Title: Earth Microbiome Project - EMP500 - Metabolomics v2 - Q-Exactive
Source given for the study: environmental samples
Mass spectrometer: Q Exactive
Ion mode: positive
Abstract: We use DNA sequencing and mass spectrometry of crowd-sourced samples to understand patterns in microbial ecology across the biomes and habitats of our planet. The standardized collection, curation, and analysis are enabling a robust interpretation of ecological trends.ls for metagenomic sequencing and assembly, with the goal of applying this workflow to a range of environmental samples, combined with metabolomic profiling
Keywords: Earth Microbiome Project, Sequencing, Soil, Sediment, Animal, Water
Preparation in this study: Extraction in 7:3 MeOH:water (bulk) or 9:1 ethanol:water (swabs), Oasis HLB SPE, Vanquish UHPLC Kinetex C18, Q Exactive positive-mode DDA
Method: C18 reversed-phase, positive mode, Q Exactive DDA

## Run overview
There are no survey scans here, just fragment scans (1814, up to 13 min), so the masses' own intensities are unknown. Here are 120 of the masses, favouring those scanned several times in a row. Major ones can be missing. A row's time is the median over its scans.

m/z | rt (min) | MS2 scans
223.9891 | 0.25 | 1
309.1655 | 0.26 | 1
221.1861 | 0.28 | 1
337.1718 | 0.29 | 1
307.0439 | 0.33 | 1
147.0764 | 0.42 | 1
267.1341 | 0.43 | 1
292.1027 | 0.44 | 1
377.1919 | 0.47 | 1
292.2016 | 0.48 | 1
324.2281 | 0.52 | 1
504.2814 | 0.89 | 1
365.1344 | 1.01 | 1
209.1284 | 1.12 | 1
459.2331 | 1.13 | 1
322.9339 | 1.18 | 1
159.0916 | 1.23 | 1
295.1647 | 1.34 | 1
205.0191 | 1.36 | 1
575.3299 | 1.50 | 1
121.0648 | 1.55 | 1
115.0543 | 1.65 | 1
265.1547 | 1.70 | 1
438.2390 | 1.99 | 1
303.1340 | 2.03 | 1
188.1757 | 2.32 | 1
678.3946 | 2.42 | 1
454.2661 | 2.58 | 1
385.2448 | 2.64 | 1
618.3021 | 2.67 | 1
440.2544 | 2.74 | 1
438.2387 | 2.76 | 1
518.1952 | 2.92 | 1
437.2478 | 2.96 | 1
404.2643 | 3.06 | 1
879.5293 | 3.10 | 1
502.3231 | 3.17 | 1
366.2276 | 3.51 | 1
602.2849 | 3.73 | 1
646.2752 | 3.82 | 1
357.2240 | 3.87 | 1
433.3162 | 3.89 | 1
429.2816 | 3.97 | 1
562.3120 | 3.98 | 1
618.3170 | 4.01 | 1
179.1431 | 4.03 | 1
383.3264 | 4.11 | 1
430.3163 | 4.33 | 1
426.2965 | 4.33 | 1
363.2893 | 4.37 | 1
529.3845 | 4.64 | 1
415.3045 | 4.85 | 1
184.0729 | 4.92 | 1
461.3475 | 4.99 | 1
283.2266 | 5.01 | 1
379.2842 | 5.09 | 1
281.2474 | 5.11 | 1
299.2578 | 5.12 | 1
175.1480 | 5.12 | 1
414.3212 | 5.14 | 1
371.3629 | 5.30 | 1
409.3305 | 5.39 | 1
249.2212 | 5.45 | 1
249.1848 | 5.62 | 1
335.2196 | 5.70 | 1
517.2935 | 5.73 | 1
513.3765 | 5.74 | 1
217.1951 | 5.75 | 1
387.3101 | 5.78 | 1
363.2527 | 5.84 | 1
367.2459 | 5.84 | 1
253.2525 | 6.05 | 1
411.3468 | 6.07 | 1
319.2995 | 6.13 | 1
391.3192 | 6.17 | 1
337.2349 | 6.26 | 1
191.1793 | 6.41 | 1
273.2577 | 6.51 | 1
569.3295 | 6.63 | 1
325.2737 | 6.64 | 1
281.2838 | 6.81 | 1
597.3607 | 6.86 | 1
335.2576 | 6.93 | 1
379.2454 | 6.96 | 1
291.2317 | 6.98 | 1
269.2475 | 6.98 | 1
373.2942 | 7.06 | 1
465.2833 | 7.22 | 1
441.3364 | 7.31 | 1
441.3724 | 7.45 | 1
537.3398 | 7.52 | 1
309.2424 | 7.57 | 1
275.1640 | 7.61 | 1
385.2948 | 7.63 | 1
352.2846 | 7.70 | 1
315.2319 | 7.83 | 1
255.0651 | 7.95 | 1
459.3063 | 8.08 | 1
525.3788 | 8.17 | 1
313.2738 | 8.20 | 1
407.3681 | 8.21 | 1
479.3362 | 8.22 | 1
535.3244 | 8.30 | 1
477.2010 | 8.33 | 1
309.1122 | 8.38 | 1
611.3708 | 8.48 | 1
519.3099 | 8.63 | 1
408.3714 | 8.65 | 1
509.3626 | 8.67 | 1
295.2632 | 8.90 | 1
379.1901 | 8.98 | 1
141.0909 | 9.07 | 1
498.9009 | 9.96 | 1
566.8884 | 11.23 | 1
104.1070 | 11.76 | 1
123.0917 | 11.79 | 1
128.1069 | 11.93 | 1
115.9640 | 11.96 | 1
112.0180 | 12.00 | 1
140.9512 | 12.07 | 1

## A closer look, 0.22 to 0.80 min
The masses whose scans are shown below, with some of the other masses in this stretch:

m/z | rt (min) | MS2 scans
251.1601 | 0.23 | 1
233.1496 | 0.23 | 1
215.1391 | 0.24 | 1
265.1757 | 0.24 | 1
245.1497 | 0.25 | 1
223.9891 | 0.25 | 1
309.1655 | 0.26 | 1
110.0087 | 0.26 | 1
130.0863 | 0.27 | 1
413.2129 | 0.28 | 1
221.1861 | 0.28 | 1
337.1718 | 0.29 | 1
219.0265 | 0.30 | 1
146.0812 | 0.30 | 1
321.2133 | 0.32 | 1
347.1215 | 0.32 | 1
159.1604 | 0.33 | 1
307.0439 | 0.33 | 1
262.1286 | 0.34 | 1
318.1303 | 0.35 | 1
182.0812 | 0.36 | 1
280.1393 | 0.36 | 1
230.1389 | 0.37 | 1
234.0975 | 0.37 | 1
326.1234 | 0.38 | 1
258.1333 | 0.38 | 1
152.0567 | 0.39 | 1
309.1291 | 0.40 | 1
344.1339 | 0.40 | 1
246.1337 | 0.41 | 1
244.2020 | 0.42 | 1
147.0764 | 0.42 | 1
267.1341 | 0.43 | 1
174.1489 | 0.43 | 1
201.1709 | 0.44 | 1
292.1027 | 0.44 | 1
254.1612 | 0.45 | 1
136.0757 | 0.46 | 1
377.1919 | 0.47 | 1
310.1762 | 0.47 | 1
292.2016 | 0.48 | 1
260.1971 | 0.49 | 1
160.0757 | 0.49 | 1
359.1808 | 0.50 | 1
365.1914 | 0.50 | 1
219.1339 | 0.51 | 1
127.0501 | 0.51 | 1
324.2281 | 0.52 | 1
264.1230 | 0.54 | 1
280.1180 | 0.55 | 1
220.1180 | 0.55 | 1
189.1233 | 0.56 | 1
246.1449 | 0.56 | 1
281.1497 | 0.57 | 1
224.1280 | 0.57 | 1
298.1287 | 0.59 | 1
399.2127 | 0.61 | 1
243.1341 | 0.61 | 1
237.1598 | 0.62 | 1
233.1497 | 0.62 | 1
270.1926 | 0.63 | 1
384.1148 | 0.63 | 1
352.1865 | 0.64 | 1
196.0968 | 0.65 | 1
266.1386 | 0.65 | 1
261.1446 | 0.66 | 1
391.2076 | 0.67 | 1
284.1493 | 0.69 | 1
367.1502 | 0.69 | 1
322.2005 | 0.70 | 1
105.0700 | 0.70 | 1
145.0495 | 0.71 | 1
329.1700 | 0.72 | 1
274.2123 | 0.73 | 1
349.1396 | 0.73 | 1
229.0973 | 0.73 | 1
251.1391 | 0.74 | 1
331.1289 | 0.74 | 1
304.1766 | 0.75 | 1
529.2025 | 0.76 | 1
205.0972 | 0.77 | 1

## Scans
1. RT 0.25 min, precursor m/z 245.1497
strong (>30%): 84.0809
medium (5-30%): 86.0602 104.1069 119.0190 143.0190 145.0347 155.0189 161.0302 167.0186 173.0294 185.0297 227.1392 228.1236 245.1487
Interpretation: C11H21N2O4+; most likely C11H20N2O4 as [M+H]+. No structure assigned.
Annotated peaks:
m/z 245.1487 precursor
m/z 228.1236 C11H18NO4+ loss of NH3
m/z 227.1392 C11H19N2O3+ loss of H2O
m/z 104.1069 C5H14NO+
m/z 86.0602 C4H8NO+
m/z 84.0809 C5H10N+

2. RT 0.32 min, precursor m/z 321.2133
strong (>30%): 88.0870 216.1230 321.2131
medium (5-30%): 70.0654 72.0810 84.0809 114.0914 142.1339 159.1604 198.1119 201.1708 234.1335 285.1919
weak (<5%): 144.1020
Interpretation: Ion formula probably C13H29N4O5+.
Annotated peaks:
m/z 321.2131 precursor
m/z 285.1919 C13H25N4O3+ loss of 2 H2O
m/z 234.1335 C10H20NO5+ loss of C3H9N3
m/z 216.1230 C10H18NO4+
m/z 201.1708 C9H21N4O+
m/z 198.1119 C10H16NO3+
m/z 159.1604 C7H19N4+
m/z 144.1020 C7H14NO2+
m/z 142.1339 C7H16N3+
m/z 114.0914 C6H12NO+
m/z 88.0870 C3H10N3+
m/z 84.0809 C5H10N+
m/z 72.0810 C4H10N+
m/z 70.0654 C4H8N+

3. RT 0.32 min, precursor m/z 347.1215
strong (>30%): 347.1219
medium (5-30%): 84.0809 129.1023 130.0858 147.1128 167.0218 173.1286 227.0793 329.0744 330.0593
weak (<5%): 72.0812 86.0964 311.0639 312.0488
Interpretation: [M+K]+ of C12H24N2O7, probably fructosyl-lysine, NC(CCCCNCC(=O)C(O)C(O)C(O)CO)C(=O)O. Another ion of the same compound would help confirm this.
Annotated peaks:
m/z 347.1219 precursor
m/z 227.0793 C8H16KN2O3+
m/z 173.1286 C8H17N2O2+
m/z 167.0218 C5H8KN2O2+
m/z 147.1128 C6H15N2O2+
m/z 130.0858 C6H12NO2+
m/z 129.1023 C6H13N2O+
m/z 86.0964 C5H12N+
m/z 84.0809 C5H10N+
m/z 72.0812 C4H10N+

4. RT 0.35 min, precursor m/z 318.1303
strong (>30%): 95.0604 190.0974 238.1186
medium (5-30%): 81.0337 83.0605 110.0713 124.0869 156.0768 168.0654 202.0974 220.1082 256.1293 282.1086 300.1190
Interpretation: C12H20N3O7+; most likely C12H19N3O7 as [M+H]+. No structure assigned.
Annotated peaks:
m/z 300.1190 C12H18N3O6+ loss of H2O
m/z 282.1086 C12H16N3O5+ loss of 2 H2O
m/z 256.1293 C11H18N3O4+ loss of CH2O3
m/z 238.1186 C11H16N3O3+ loss of CH4O4
m/z 220.1082 C11H14N3O2+
m/z 202.0974 C11H12N3O+
m/z 190.0974 C10H12N3O+
m/z 168.0654 C8H10NO3+
m/z 156.0768 C6H10N3O2+
m/z 124.0869 C6H10N3+
m/z 110.0713 C5H8N3+
m/z 95.0604 C5H7N2+
m/z 83.0605 C4H7N2+
m/z 81.0337 C5H5O+
Possible structures for C12H19N3O7 [M+H]+ (probability):
20% <small>D</small>-Fructose-<small>L</small>-histidine, O=C(O)C(Cc1cnc[nH]1)NCC(=O)C(O)C(O)C(O)CO
12% N-(1-Deoxy-1-fructosyl)histidine, O=C(O)C(Cc1c[nH]cn1)NCC1(O)OC(CO)C(O)C1O
5% O=C(O)C(Cc1cnc[nH]1)NCC1(O)OCC(O)C(O)C1O
63% none of these

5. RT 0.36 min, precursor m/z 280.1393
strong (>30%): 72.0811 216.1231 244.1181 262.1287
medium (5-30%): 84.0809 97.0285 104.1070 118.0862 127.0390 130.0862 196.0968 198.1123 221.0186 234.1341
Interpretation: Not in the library, but it fragments like a known compound (CC(C)(C)C(N)C(=O)OCC(=O)C(O)C(O)C(O)CO) offset by -14.0157 = -CH2. Formula C11H21NO7, [M+H]+. Reads as one CH2 fewer (demethylated form or lower homolog). The formula is firmer than the structure.
Annotated peaks:
m/z 262.1287 C11H20NO6+ loss of H2O
m/z 244.1181 C11H18NO5+ loss of 2 H2O
m/z 234.1341 C10H20NO5+ loss of CH2O2
m/z 216.1231 C10H18NO4+ loss of CH2O2 + H2O
m/z 198.1123 C10H16NO3+
m/z 196.0968 C10H14NO3+
m/z 130.0862 C6H12NO2+
m/z 118.0862 C5H12NO2+
m/z 97.0285 C5H5O2+
m/z 84.0809 C5H10N+
m/z 72.0811 C4H10N+

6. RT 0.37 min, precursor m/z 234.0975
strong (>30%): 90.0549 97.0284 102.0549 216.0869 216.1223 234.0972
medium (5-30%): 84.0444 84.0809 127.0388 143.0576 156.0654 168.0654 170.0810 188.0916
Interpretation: Ion formula C9H16NO6+; adduct and structure open.
Annotated peaks:
m/z 234.0972 precursor
m/z 216.0869 C9H14NO5+ loss of H2O
m/z 188.0916 C8H14NO4+ loss of CH2O2
m/z 170.0810 C8H12NO3+ loss of CH2O2 + H2O
m/z 168.0654 C8H10NO3+
m/z 156.0654 C7H10NO3+ loss of C2H6O3
m/z 127.0388 C6H7O3+
m/z 102.0549 C4H8NO2+
m/z 97.0284 C5H5O2+
m/z 90.0549 C3H8NO2+
m/z 84.0809 C5H10N+
m/z 84.0444 C4H6NO+

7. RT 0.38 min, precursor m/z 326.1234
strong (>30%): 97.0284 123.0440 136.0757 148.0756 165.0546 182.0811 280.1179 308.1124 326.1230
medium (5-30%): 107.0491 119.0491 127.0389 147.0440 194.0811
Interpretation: Ion formula C15H20NO7+; adduct and structure open.
Annotated peaks:
m/z 326.1230 precursor
m/z 308.1124 C15H18NO6+ loss of H2O
m/z 280.1179 C14H18NO5+ loss of CH2O2
m/z 194.0811 C10H12NO3+
m/z 182.0811 C9H12NO3+
m/z 165.0546 C9H9O3+
m/z 148.0756 C9H10NO+
m/z 147.0440 C9H7O2+
m/z 136.0757 C8H10NO+
m/z 127.0389 C6H7O3+
m/z 123.0440 C7H7O2+
m/z 119.0491 C8H7O+
m/z 107.0491 C7H7O+
m/z 97.0284 C5H5O2+

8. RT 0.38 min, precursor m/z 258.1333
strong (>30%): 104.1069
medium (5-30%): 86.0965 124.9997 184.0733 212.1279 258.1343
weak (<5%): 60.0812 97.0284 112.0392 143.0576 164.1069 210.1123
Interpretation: Ion formula C12H20NO5+; adduct and structure open. Likely class: Carboxylic acids and derivatives. A better scan would help confirm this.
Annotated peaks:
m/z 258.1343 precursor
m/z 212.1279 C11H18NO3+ loss of CH2O2
m/z 104.1069 C5H14NO+
m/z 97.0284 C5H5O2+
m/z 86.0965 C5H12N+

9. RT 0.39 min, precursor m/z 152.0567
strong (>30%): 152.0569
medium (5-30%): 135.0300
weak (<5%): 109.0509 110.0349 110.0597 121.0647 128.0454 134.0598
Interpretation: Ion formula C5H6N5O+; adduct and structure open.
Annotated peaks:
m/z 152.0569 precursor
m/z 135.0300 C5H3N4O+ loss of NH3
m/z 110.0349 C4H4N3O+ loss of CH2N2
m/z 109.0509 C4H5N4+ loss of HNCO

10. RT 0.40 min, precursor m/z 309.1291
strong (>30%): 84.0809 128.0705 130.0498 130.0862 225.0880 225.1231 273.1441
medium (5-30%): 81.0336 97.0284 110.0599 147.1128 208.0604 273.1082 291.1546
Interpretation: C11H21N2O8+; most likely C11H20N2O8 as [M+H]+. No structure assigned.
Annotated peaks:
m/z 273.1082 C11H17N2O6+ loss of 2 H2O
m/z 208.0604 C10H10NO4+
m/z 147.1128 C6H15N2O2+
m/z 130.0862 C6H12NO2+
m/z 130.0498 C5H8NO3+
m/z 128.0705 C6H10NO2+
m/z 110.0599 C6H8NO+
m/z 97.0284 C5H5O2+
m/z 84.0809 C5H10N+
m/z 81.0336 C5H5O+
Possible structures for C11H20N2O8 [M+H]+ (probability):
48% NC(=O)CCC(NCC(=O)C(O)C(O)C(O)CO)C(=O)O
52% none of these

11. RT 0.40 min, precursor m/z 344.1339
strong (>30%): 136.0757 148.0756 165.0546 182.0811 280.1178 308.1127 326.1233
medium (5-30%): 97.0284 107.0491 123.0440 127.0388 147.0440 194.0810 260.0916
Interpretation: C15H22NO8+; most likely C15H21NO8 as [M+H]+. No structure assigned.
Annotated peaks:
m/z 326.1233 C15H20NO7+ loss of H2O
m/z 308.1127 C15H18NO6+ loss of 2 H2O
m/z 280.1178 C14H18NO5+ loss of CH2O2 + H2O
m/z 260.0916 C14H14NO4+
m/z 194.0810 C10H12NO3+
m/z 182.0811 C9H12NO3+
m/z 165.0546 C9H9O3+
m/z 148.0756 C9H10NO+
m/z 147.0440 C9H7O2+
m/z 136.0757 C8H10NO+
m/z 127.0388 C6H7O3+
m/z 123.0440 C7H7O2+
m/z 107.0491 C7H7O+
m/z 97.0284 C5H5O2+
Possible structures for C15H21NO8 [M+H]+ (probability):
18% N-(1-deoxy-fructopyranos-1-yl)-tyrosine betaine, O=C(O)C(Cc1ccc(O)cc1)NCC1(O)OCC(O)C(O)C1O
17% N-Fructosyl tyrosine, O=C(O)C(Cc1ccc(O)cc1)NCC1(O)OC(CO)C(O)C1O
3% O=C(O)C(Cc1ccc(O)cc1)NCC(=O)C(O)C(O)C(O)CO
62% none of these

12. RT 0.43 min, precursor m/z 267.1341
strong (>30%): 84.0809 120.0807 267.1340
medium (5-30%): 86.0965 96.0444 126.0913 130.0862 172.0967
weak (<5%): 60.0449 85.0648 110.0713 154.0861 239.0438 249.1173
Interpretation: Ion formula C13H19N2O4+; adduct and structure open.
Annotated peaks:
m/z 267.1340 precursor
m/z 172.0967 C8H14NO3+ loss of C5H5NO
m/z 154.0861 C8H12NO2+
m/z 130.0862 C6H12NO2+
m/z 126.0913 C7H12NO+
m/z 120.0807 C8H10N+
m/z 96.0444 C5H6NO+
m/z 86.0965 C5H12N+
m/z 85.0648 C5H9O+
m/z 84.0809 C5H10N+
m/z 60.0449 C2H6NO+
Possible structures for C13H18N2O4 [M+H]+ (probability):
12% CC(=O)NC(CCCCn1ccc(=O)cc1)C(=O)O (in silico)
3% CC(=O)NC(CCCC[n+]1cccc(O)c1)C(=O)[O-] (in silico)
85% none of these

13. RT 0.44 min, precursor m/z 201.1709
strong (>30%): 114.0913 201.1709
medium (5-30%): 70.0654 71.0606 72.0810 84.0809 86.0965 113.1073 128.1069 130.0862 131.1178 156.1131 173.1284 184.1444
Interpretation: C9H21N4O+; most likely C9H20N4O as [M+H]+. No structure assigned.
Annotated peaks:
m/z 201.1709 precursor
m/z 184.1444 C9H18N3O+ loss of NH3
m/z 156.1131 C7H14N3O+ loss of C2H7N
m/z 131.1178 C6H15N2O+ loss of C3H6N2
m/z 128.1069 C7H14NO+ loss of C2H7N3
m/z 114.0913 C6H12NO+ loss of C3H9N3
m/z 113.1073 C6H13N2+ loss of C3H8N2O
m/z 86.0965 C5H12N+
m/z 84.0809 C5H10N+
m/z 72.0810 C4H10N+
m/z 71.0606 C3H7N2+
m/z 70.0654 C4H8N+
Possible structures for C9H20N4O [M+H]+ (probability):
7% CC(=O)NCCCCNC(=N)N(C)C (in silico)
5% CCNC(=N)NCCCCNC(C)=O (in silico)
88% none of these

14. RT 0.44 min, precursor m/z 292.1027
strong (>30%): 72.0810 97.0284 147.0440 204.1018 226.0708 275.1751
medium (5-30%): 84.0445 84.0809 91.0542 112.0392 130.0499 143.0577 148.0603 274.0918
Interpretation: Ion formula probably C11H18NO8+.
Annotated peaks:
m/z 274.0918 C11H16NO7+ loss of H2O
m/z 226.0708 C10H12NO5+
m/z 148.0603 C5H10NO4+
m/z 147.0440 C9H7O2+
m/z 130.0499 C5H8NO3+
m/z 112.0392 C5H6NO2+
m/z 97.0284 C5H5O2+
m/z 91.0542 C7H7+
m/z 84.0809 C5H10N+
m/z 84.0445 C4H6NO+
m/z 72.0810 C4H10N+

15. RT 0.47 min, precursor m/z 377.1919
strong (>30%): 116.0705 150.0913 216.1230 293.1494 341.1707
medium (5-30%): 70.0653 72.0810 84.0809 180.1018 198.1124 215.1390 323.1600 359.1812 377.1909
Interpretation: C16H29N2O8+; most likely C16H28N2O8 as [M+H]+. No structure assigned.
Annotated peaks:
m/z 377.1909 precursor
m/z 359.1812 C16H27N2O7+ loss of H2O
m/z 341.1707 C16H25N2O6+ loss of 2 H2O
m/z 323.1600 C16H23N2O5+ loss of 3 H2O
m/z 293.1494 C15H21N2O4+
m/z 216.1230 C10H18NO4+
m/z 215.1390 C10H19N2O3+
m/z 198.1124 C10H16NO3+
m/z 180.1018 C10H14NO2+
m/z 150.0913 C9H12NO+
m/z 116.0705 C5H10NO2+
m/z 84.0809 C5H10N+
m/z 72.0810 C4H10N+
m/z 70.0653 C4H8N+
Possible structures for C16H28N2O8 [M+H]+ (probability):
9% CC(C)C(NCC(=O)C(O)C(O)C(O)CO)C(=O)N1CCCC1C(=O)O (in silico)
5% CC(C)C(NCC1(O)OC(CO)C(O)C1O)C(=O)N1CCCC1C(=O)O (in silico)
86% none of these

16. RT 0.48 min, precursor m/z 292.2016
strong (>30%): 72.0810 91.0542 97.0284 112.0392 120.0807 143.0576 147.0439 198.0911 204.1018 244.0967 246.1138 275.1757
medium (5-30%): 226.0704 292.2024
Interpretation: Ion formula probably C16H26N3O2+.
Annotated peaks:
m/z 292.2024 precursor
m/z 275.1757 C16H23N2O2+ loss of NH3
m/z 204.1018 C12H14NO2+ loss of C4H12N2
m/z 147.0439 C9H7O2+
m/z 120.0807 C8H10N+
m/z 112.0392 C5H6NO2+
m/z 97.0284 C5H5O2+
m/z 91.0542 C7H7+
m/z 72.0810 C4H10N+

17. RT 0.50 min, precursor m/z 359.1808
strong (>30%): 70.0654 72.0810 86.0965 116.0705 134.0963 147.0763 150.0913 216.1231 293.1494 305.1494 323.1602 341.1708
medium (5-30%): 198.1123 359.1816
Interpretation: Elutes with scan 15, and the two masses fit one molecule, C16H28N2O8, as [M+H]+ there and [M+H-H2O]+ here. The ion is then C16H27N2O7+.
Annotated peaks:
m/z 359.1816 precursor
m/z 341.1708 C16H25N2O6+ loss of H2O
m/z 323.1602 C16H23N2O5+ loss of 2 H2O
m/z 305.1494 C16H21N2O4+ loss of 3 H2O
m/z 293.1494 C15H21N2O4+
m/z 216.1231 C10H18NO4+
m/z 198.1123 C10H16NO3+
m/z 150.0913 C9H12NO+
m/z 147.0763 C5H11N2O3+
m/z 134.0963 C9H12N+
m/z 116.0705 C5H10NO2+
m/z 86.0965 C5H12N+
m/z 72.0810 C4H10N+
m/z 70.0654 C4H8N+

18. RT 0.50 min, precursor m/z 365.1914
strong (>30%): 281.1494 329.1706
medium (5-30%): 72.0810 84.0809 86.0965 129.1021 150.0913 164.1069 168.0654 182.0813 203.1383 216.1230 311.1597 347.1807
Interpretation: C15H29N2O8+; most likely C15H28N2O8 as [M+H]+. No structure assigned.
Annotated peaks:
m/z 347.1807 C15H27N2O7+ loss of H2O
m/z 329.1706 C15H25N2O6+ loss of 2 H2O
m/z 311.1597 C15H23N2O5+ loss of 3 H2O
m/z 281.1494 C14H21N2O4+
m/z 216.1230 C10H18NO4+
m/z 203.1383 C9H19N2O3+
m/z 182.0813 C9H12NO3+
m/z 168.0654 C8H10NO3+
m/z 164.1069 C10H14NO+
m/z 150.0913 C9H12NO+
m/z 129.1021 C6H13N2O+
m/z 86.0965 C5H12N+
m/z 84.0809 C5H10N+
m/z 72.0810 C4H10N+

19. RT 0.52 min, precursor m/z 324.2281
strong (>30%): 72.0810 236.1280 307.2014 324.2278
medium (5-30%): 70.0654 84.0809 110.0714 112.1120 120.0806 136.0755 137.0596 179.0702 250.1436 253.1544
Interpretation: C17H30N3O3+; most likely C17H29N3O3 as [M+H]+. No structure assigned. Likely class: Phenols.
Annotated peaks:
m/z 324.2278 precursor
m/z 307.2014 C17H27N2O3+ loss of NH3
m/z 253.1544 C13H21N2O3+ loss of C4H9N
m/z 250.1436 C14H20NO3+ loss of C3H10N2
m/z 236.1280 C13H18NO3+ loss of C4H12N2
m/z 179.0702 C10H11O3+
m/z 137.0596 C8H9O2+
m/z 136.0755 C8H10NO+
m/z 120.0806 C8H10N+
m/z 112.1120 C7H14N+
m/z 110.0714 C5H8N3+
m/z 84.0809 C5H10N+
m/z 72.0810 C4H10N+
m/z 70.0654 C4H8N+
Possible structures for C17H29N3O3 [M+H]+ (probability):
19% COc1cc(CCC(=O)NCCCNCCCCN)ccc1O (in silico)
3% COc1cc(CCC(=O)NCCCCNCCCN)ccc1O (in silico)
78% none of these

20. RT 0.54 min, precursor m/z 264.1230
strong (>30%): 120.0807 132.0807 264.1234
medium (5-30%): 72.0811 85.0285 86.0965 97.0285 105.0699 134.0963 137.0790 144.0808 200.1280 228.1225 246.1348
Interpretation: Ion formula C14H18NO4+; adduct and structure open.
Annotated peaks:
m/z 264.1234 precursor
m/z 144.0808 C10H10N+
m/z 134.0963 C9H12N+
m/z 132.0807 C9H10N+
m/z 120.0807 C8H10N+
m/z 105.0699 C8H9+
m/z 97.0285 C5H5O2+
m/z 86.0965 C5H12N+
m/z 85.0285 C4H5O2+
m/z 72.0811 C4H10N+

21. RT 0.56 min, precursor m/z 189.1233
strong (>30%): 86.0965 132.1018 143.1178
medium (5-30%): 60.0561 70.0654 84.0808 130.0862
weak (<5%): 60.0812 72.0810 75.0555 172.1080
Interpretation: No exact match. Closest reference: Gly-Val, CC(C)C(NC(=O)CN)C(=O)O ([M+H]+ 175.1077), shifted by +14.0157 (+CH2). Likely C8H16N2O3, observed as [M+H]+. Likely change: one more CH2 (methylated form or homolog). The link is tentative.
Annotated peaks:
m/z 143.1178 C7H15N2O+ loss of CH2O2
m/z 132.1018 C6H14NO2+ loss of C2H3NO
m/z 130.0862 C6H12NO2+ loss of C2H5NO
m/z 86.0965 C5H12N+
m/z 84.0808 C5H10N+
m/z 72.0810 C4H10N+
m/z 70.0654 C4H8N+

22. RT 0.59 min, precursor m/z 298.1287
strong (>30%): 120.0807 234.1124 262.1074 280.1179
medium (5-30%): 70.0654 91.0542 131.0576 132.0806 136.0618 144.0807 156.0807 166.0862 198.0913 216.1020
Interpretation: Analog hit: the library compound | O=CC(NC(Cc1ccccc1)C(=O)O)C(O)C(O)C(O)CO | [M+H]+ | delta -30.0106 | -CH2O. Formula C14H19NO6, [M+H]+. Treat the relationship as a lead only.
Annotated peaks:
m/z 280.1179 C14H18NO5+ loss of H2O
m/z 262.1074 C14H16NO4+ loss of 2 H2O
m/z 234.1124 C13H16NO3+ loss of CH2O2 + H2O
m/z 216.1020 C13H14NO2+
m/z 198.0913 C13H12NO+
m/z 166.0862 C9H12NO2+
m/z 156.0807 C11H10N+
m/z 144.0807 C10H10N+
m/z 132.0806 C9H10N+
m/z 120.0807 C8H10N+
m/z 91.0542 C7H7+

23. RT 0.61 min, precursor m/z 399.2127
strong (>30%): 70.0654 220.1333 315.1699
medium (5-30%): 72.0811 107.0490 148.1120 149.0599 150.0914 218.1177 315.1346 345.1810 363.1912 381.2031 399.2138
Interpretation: Ion formula probably C19H31N2O7+.
Annotated peaks:
m/z 399.2138 precursor
m/z 381.2031 C19H29N2O6+ loss of H2O
m/z 363.1912 C19H27N2O5+ loss of 2 H2O
m/z 345.1810 C19H25N2O4+ loss of 3 H2O
m/z 315.1699 C18H23N2O3+
m/z 315.1346 C17H19N2O4+
m/z 220.1333 C13H18NO2+
m/z 218.1177 C13H16NO2+
m/z 150.0914 C9H12NO+
m/z 149.0599 C9H9O2+
m/z 148.1120 C10H14N+
m/z 107.0490 C7H7O+
m/z 72.0811 C4H10N+
m/z 70.0654 C4H8N+

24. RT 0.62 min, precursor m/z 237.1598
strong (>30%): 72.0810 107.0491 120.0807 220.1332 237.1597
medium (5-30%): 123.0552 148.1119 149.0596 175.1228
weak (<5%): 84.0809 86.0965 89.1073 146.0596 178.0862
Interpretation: Tentatively N-(4-aminobutyl)-3-(4-hydroxyphenyl)propanimidic acid, NCCCCNC(=O)CCc1ccc(O)cc1 (C13H20N2O2, [M+H]+).
Annotated peaks:
m/z 237.1597 precursor
m/z 220.1332 C13H18NO2+ loss of NH3
m/z 175.1228 C11H15N2+ loss of C2H6O2
m/z 149.0596 C9H9O2+ loss of C4H12N2
m/z 148.1119 C10H14N+ loss of C3H7NO2
m/z 123.0552 C6H7N2O+
m/z 120.0807 C8H10N+
m/z 107.0491 C7H7O+
m/z 72.0810 C4H10N+
Possible structures for C13H20N2O2 [M+H]+ (probability):
64% N-(4-aminobutyl)-3-(4-hydroxyphenyl)propanimidic acid, NCCCCNC(=O)CCc1ccc(O)cc1
3% N-(4-aminobutyl)-3-(2-hydroxyphenyl)propanamide, NCCCCNC(=O)CCc1ccccc1O
33% none of these

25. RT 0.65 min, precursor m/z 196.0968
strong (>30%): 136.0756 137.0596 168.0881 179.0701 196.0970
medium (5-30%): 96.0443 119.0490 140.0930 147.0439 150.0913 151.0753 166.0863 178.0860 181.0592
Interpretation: Tentative: Tyrosine methyl ester (C10H13NO3, [M+H]+), COC(=O)C(N)Cc1ccc(O)cc1, or a close isomer.
Annotated peaks:
m/z 196.0970 precursor
m/z 179.0701 C10H11O3+ loss of NH3
m/z 151.0753 C9H11O2+ loss of CH3NO
m/z 147.0439 C9H7O2+
m/z 137.0596 C8H9O2+ loss of C2H5NO
m/z 136.0756 C8H10NO+ loss of C2H4O2
m/z 119.0490 C8H7O+ loss of C2H7NO2

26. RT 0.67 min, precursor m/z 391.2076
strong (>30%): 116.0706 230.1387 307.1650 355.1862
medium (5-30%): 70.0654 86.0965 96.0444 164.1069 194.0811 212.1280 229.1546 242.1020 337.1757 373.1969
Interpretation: C17H31N2O8+; most likely C17H30N2O8 as [M+H]+. No structure assigned. Likely class: Carboxylic acids and derivatives.
Annotated peaks:
m/z 373.1969 C17H29N2O7+ loss of H2O
m/z 355.1862 C17H27N2O6+ loss of 2 H2O
m/z 337.1757 C17H25N2O5+ loss of 3 H2O
m/z 307.1650 C16H23N2O4+
m/z 242.1020 C11H16NO5+
m/z 230.1387 C11H20NO4+
m/z 229.1546 C11H21N2O3+
m/z 212.1280 C11H18NO3+
m/z 194.0811 C10H12NO3+
m/z 164.1069 C10H14NO+
m/z 116.0706 C5H10NO2+
m/z 96.0444 C5H6NO+
m/z 86.0965 C5H12N+
m/z 70.0654 C4H8N+
Possible structures for C17H30N2O8 [M+H]+ (probability):
15% CC(C)CC(NCC(=O)C(O)C(O)C(O)CO)C(=O)N1CCCC1C(=O)O (in silico)
85% none of these

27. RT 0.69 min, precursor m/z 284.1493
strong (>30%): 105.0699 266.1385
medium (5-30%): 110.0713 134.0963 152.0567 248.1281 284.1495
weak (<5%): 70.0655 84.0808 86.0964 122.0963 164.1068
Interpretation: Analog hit: a known compound | OCC(O)C(O)C(O)C(CO)NCCc1ccccc1 | [M+H]+ | delta -2.0157 | -H2. Formula C14H21NO5, [M+H]+. Likely change: two fewer hydrogens (one more ring or double bond). The scaffold is a hypothesis.
Annotated peaks:
m/z 284.1495 precursor
m/z 266.1385 C14H20NO4+ loss of H2O
m/z 248.1281 C14H18NO3+ loss of 2 H2O
m/z 164.1068 C10H14NO+
m/z 134.0963 C9H12N+
m/z 122.0963 C8H12N+
m/z 105.0699 C8H9+

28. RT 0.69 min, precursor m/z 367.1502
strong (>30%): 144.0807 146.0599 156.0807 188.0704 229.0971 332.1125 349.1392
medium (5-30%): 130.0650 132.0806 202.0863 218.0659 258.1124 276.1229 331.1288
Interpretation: [M+H]+ of C17H22N2O7. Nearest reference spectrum 1-beta-D-Glucopyranosyl-L-tryptophan, NC(Cc1cn(C2OC(CO)C(O)C(O)C2O)c2ccccc12)C(=O)O; the fit is partial, so an isomer is as likely.
Annotated peaks:
m/z 332.1125 C17H18NO6+ loss of H2O + NH3
m/z 276.1229 C15H18NO4+ loss of C2H5NO3
m/z 258.1124 C15H16NO3+
m/z 229.0971 C13H13N2O2+
m/z 218.0659 C8H12NO6+
m/z 202.0863 C12H12NO2+
m/z 188.0704 C11H10NO2+
m/z 156.0807 C11H10N+
m/z 146.0599 C9H8NO+
m/z 144.0807 C10H10N+
m/z 132.0806 C9H10N+
m/z 130.0650 C9H8N+

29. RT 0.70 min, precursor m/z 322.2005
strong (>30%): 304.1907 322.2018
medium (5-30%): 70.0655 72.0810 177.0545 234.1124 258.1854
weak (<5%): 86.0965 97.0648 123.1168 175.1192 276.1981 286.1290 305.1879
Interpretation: Ion formula probably C18H28NO4+.
Annotated peaks:
m/z 322.2018 precursor
m/z 304.1907 C18H26NO3+ loss of H2O
m/z 258.1854 C17H24NO+ loss of CH2O2 + H2O
m/z 234.1124 C13H16NO3+ loss of C5H12O
m/z 177.0545 C10H9O3+
m/z 123.1168 C9H15+
m/z 97.0648 C6H9O+
m/z 86.0965 C5H12N+
m/z 72.0810 C4H10N+
m/z 70.0655 C4H8N+

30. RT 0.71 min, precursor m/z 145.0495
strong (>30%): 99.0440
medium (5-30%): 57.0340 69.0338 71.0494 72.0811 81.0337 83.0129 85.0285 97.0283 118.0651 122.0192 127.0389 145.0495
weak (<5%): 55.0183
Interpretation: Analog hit: Monomethyl glutaric acid | COC(=O)CCCC(=O)O | [M+H-H2O]+ | delta +15.9949 | +O. That gives C6H9O4+. Most simply an extra oxygen (hydroxylated or oxidized form), position undetermined. The link is tentative.
Annotated peaks:
m/z 145.0495 precursor
m/z 127.0389 C6H7O3+ loss of H2O
m/z 99.0440 C5H7O2+ loss of CH2O2
m/z 97.0283 C5H5O2+ loss of CH4O2
m/z 85.0285 C4H5O2+ loss of C2H4O2
m/z 81.0337 C5H5O+ loss of CH2O2 + H2O
m/z 71.0494 C4H7O+ loss of C2H2O3
m/z 69.0338 C4H5O+ loss of C2H4O3
m/z 57.0340 C3H5O+ loss of C3H4O3
m/z 55.0183 C3H3O+ loss of C3H6O3

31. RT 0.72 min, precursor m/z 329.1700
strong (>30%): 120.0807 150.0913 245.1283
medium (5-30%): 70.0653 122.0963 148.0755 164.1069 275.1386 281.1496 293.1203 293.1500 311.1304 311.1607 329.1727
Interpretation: Ion formula C15H25N2O6+; adduct and structure open.
Annotated peaks:
m/z 329.1727 precursor
m/z 311.1607 C15H23N2O5+ loss of H2O
m/z 293.1500 C15H21N2O4+ loss of 2 H2O
m/z 281.1496 C14H21N2O4+ loss of CH4O2
m/z 275.1386 C15H19N2O3+ loss of 3 H2O
m/z 245.1283 C14H17N2O2+
m/z 164.1069 C10H14NO+
m/z 150.0913 C9H12NO+
m/z 148.0755 C9H10NO+
m/z 122.0963 C8H12N+
m/z 120.0807 C8H10N+
m/z 70.0653 C4H8N+

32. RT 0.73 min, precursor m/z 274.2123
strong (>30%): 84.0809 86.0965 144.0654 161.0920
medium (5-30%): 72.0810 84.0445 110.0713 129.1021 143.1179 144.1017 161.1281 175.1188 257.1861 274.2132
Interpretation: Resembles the [M+H]+ spectrum of Lysyl-Isoleucine (CCC(C)C(NC(=O)C(N)CCCCN)C(=O)O, m/z 260.1969); the precursor differs by +CH2. That gives C13H27N3O3 ([M+H]+). Suggests one more CH2 (methylated form or homolog). The scaffold is a hypothesis.
Annotated peaks:
m/z 274.2132 precursor
m/z 257.1861 C13H25N2O3+ loss of NH3
m/z 161.1281 C7H17N2O2+
m/z 161.0920 C6H13N2O3+
m/z 144.1017 C7H14NO2+
m/z 144.0654 C6H10NO3+
m/z 143.1179 C7H15N2O+
m/z 129.1021 C6H13N2O+
m/z 86.0965 C5H12N+
m/z 84.0809 C5H10N+
m/z 84.0445 C4H6NO+
m/z 72.0810 C4H10N+

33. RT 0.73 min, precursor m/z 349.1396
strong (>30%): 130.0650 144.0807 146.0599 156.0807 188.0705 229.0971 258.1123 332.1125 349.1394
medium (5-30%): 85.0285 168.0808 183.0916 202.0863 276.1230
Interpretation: Comes out with scan 28, and the two masses fit one molecule, C17H22N2O7, as [M+H]+ there and [M+H-H2O]+ here. The ion is then C17H21N2O6+.
Annotated peaks:
m/z 349.1394 precursor
m/z 332.1125 C17H18NO6+ loss of NH3
m/z 276.1230 C15H18NO4+ loss of C2H3NO2
m/z 258.1123 C15H16NO3+ loss of C2H5NO3
m/z 229.0971 C13H13N2O2+
m/z 202.0863 C12H12NO2+
m/z 188.0705 C11H10NO2+
m/z 183.0916 C12H11N2+
m/z 168.0808 C12H10N+
m/z 156.0807 C11H10N+
m/z 146.0599 C9H8NO+
m/z 144.0807 C10H10N+
m/z 130.0650 C9H8N+
m/z 85.0285 C4H5O2+

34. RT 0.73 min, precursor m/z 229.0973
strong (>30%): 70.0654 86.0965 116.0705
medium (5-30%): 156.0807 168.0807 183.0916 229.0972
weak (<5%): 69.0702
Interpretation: Ion formula C13H13N2O2+; adduct and structure open. A better scan would help confirm this.

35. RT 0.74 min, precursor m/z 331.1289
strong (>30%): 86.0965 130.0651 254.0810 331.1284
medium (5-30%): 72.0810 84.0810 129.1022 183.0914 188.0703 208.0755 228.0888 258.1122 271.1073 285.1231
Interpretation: Appears at about the same time as scan 28, and the two masses fit one molecule, C17H22N2O7, as [M+H]+ there and [M+H-2H2O]+ here. So this ion is probably C17H19N2O5+.
Annotated peaks:
m/z 331.1284 precursor
m/z 285.1231 C16H17N2O3+ loss of CH2O2
m/z 271.1073 C15H15N2O3+ loss of C2H4O2
m/z 258.1122 C15H16NO3+ loss of C2H3NO2
m/z 254.0810 C15H12NO3+ loss of C2H7NO2
m/z 228.0888 C13H12N2O2+•
m/z 208.0755 C14H10NO+
m/z 188.0703 C11H10NO2+
m/z 183.0914 C12H11N2+
m/z 130.0651 C9H8N+
m/z 129.1022 C6H13N2O+
m/z 86.0965 C5H12N+
m/z 84.0810 C5H10N+
m/z 72.0810 C4H10N+

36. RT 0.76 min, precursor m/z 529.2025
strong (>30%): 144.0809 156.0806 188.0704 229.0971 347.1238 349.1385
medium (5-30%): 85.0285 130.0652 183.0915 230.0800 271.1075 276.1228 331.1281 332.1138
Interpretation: C23H33N2O12+; most likely C23H32N2O12 as [M+H]+. No structure assigned.
Annotated peaks:
m/z 349.1385 C17H21N2O6+
m/z 347.1238 C17H19N2O6+
m/z 332.1138 C17H18NO6+
m/z 331.1281 C17H19N2O5+
m/z 276.1228 C15H18NO4+
m/z 271.1075 C15H15N2O3+
m/z 229.0971 C13H13N2O2+
m/z 188.0704 C11H10NO2+
m/z 183.0915 C12H11N2+
m/z 156.0806 C11H10N+
m/z 144.0809 C10H10N+
m/z 130.0652 C9H8N+
m/z 85.0285 C4H5O2+

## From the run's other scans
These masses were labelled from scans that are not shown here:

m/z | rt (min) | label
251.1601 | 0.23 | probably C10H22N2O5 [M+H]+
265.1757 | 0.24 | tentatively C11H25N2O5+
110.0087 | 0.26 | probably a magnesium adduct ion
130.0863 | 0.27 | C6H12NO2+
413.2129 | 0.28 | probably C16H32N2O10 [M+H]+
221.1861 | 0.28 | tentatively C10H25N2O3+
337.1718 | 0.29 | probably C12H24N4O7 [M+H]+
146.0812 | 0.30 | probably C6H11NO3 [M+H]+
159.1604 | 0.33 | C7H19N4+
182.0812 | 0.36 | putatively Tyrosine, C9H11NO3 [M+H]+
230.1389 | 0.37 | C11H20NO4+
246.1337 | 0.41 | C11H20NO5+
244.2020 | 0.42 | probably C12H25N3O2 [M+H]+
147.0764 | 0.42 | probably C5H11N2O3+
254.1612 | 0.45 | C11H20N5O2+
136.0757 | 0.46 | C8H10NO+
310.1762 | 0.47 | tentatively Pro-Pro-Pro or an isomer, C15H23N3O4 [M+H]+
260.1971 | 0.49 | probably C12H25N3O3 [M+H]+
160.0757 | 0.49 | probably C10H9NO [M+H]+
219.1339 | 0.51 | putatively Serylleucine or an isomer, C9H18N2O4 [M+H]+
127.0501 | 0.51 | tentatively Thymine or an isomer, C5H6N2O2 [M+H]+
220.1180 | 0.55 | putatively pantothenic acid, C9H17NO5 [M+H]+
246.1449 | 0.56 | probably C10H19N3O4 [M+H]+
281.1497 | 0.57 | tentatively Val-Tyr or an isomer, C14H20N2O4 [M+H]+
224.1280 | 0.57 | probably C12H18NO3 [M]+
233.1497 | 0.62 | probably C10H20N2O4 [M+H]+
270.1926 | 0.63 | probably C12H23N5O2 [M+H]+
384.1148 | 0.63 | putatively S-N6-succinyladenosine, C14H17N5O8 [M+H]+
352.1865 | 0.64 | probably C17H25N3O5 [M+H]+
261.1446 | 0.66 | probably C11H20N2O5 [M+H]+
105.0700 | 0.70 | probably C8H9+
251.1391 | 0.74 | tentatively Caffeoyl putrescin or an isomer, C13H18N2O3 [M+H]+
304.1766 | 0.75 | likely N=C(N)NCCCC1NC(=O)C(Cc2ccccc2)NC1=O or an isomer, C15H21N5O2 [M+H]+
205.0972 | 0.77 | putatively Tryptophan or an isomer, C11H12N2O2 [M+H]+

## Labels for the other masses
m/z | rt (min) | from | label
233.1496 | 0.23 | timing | probably [M+H-H2O]+ of the molecule that gives 251.1601 (C10H22N2O5)
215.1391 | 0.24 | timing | probably [M+H-2H2O]+ of the molecule that gives 251.1601 (C10H22N2O5)
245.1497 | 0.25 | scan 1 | probably C11H20N2O4 [M+H]+
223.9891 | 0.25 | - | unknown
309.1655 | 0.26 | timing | probably [M+H]+ of the molecule that gives 347.1215 (likely fructosyl-lysine)
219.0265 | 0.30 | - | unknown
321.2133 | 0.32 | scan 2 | tentatively C13H29N4O5+
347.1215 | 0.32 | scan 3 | likely fructosyl-lysine, C12H24N2O7 [M+K]+
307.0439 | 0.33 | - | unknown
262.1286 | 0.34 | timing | probably [M+H-H2O]+ of the molecule that gives 280.1393 (C11H21NO7)
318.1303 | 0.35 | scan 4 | probably C12H19N3O7 [M+H]+
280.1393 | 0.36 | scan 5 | probably C11H21NO7 [M+H]+
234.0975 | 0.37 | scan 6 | C9H16NO6+
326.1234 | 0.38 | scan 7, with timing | probably [M+H-H2O]+ of the molecule that gives 344.1339 (C15H21NO8)
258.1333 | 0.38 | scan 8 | probably C12H20NO5+
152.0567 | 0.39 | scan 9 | C5H6N5O+
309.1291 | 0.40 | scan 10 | probably C11H20N2O8 [M+H]+
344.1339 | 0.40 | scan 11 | probably C15H21NO8 [M+H]+
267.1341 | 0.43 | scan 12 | C13H19N2O4+
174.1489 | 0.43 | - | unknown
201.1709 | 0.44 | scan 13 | probably C9H20N4O [M+H]+
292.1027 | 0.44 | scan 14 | tentatively C11H18NO8+
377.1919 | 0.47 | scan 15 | probably C16H28N2O8 [M+H]+
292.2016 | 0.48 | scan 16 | tentatively C16H26N3O2+
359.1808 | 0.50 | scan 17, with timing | probably [M+H-H2O]+ of the molecule that gives 377.1919 (C16H28N2O8)
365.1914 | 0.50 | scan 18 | probably C15H28N2O8 [M+H]+
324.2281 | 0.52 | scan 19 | probably C17H29N3O3 [M+H]+
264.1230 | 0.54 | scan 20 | C14H18NO4+
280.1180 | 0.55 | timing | probably [M+H-H2O]+ of the molecule that gives 298.1287 (C14H19NO6)
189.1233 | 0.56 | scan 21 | probably C8H16N2O3 [M+H]+
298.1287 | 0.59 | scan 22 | probably C14H19NO6 [M+H]+
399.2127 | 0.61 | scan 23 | tentatively C19H31N2O7+
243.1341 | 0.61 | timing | probably [M+H-H2O]+ of the molecule that gives 261.1446 (C11H20N2O5)
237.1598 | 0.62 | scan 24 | tentatively N-(4-aminobutyl)-3-(4-hydroxyphenyl)propanimidic acid, C13H20N2O2 [M+H]+
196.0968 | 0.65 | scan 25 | tentatively Tyrosine methyl ester or an isomer, C10H13NO3 [M+H]+
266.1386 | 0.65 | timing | probably [M+H-H2O]+ of the molecule that gives 284.1493 (C14H21NO5)
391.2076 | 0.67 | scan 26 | probably C17H30N2O8 [M+H]+
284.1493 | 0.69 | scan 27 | probably C14H21NO5 [M+H]+
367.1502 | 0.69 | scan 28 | tentatively 1-beta-D-Glucopyranosyl-L-tryptophan or an isomer, C17H22N2O7 [M+H]+
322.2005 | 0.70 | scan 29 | tentatively C18H28NO4+
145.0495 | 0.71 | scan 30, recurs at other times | C6H9O4+ (perhaps background, or a peak's tail)
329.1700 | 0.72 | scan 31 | C15H25N2O6+
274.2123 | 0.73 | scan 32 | probably C13H27N3O3 [M+H]+
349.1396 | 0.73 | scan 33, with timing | probably [M+H-H2O]+ of the molecule that gives 367.1502 (tentatively 1-beta-D-Glucopyranosyl-L-tryptophan or an isomer)
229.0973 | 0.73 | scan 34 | probably C13H13N2O2+
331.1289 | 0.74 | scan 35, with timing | probably [M+H-2H2O]+ of the molecule that gives 367.1502 (tentatively 1-beta-D-Glucopyranosyl-L-tryptophan or an isomer)
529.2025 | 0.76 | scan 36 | probably C23H32N2O12 [M+H]+

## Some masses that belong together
- At 0.23 min, 3 masses probably come from one molecule, C10H22N2O5: 251.1601 [M+H]+, 233.1496 [M+H-H2O]+ and 215.1391 [M+H-2H2O]+.
- At 0.32 min, 2 masses probably come from one molecule, likely fructosyl-lysine (C12H24N2O7): 347.1215 [M+K]+ and 309.1655 [M+H]+.
- At 0.36 min, 2 masses probably come from one molecule, C11H21NO7: 280.1393 [M+H]+ and 262.1286 [M+H-H2O]+.
- At 0.40 min, 2 masses probably come from one molecule, C15H21NO8: 344.1339 [M+H]+ and 326.1234 [M+H-H2O]+.
- At 0.47 min, 2 masses probably come from one molecule, C16H28N2O8: 377.1919 [M+H]+ and 359.1808 [M+H-H2O]+.
- At 0.59 min, 2 masses probably come from one molecule, C14H19NO6: 298.1287 [M+H]+ and 280.1180 [M+H-H2O]+.
- At 0.66 min, 2 masses probably come from one molecule, C11H20N2O5: 261.1446 [M+H]+ and 243.1341 [M+H-H2O]+.
- At 0.69 min, 2 masses probably come from one molecule, C14H21NO5: 284.1493 [M+H]+ and 266.1386 [M+H-H2O]+.
- At 0.69 min, 3 masses probably come from one molecule, tentatively 1-beta-D-Glucopyranosyl-L-tryptophan or an isomer (C17H22N2O7): 367.1502 [M+H]+, 349.1396 [M+H-H2O]+ and 331.1289 [M+H-2H2O]+.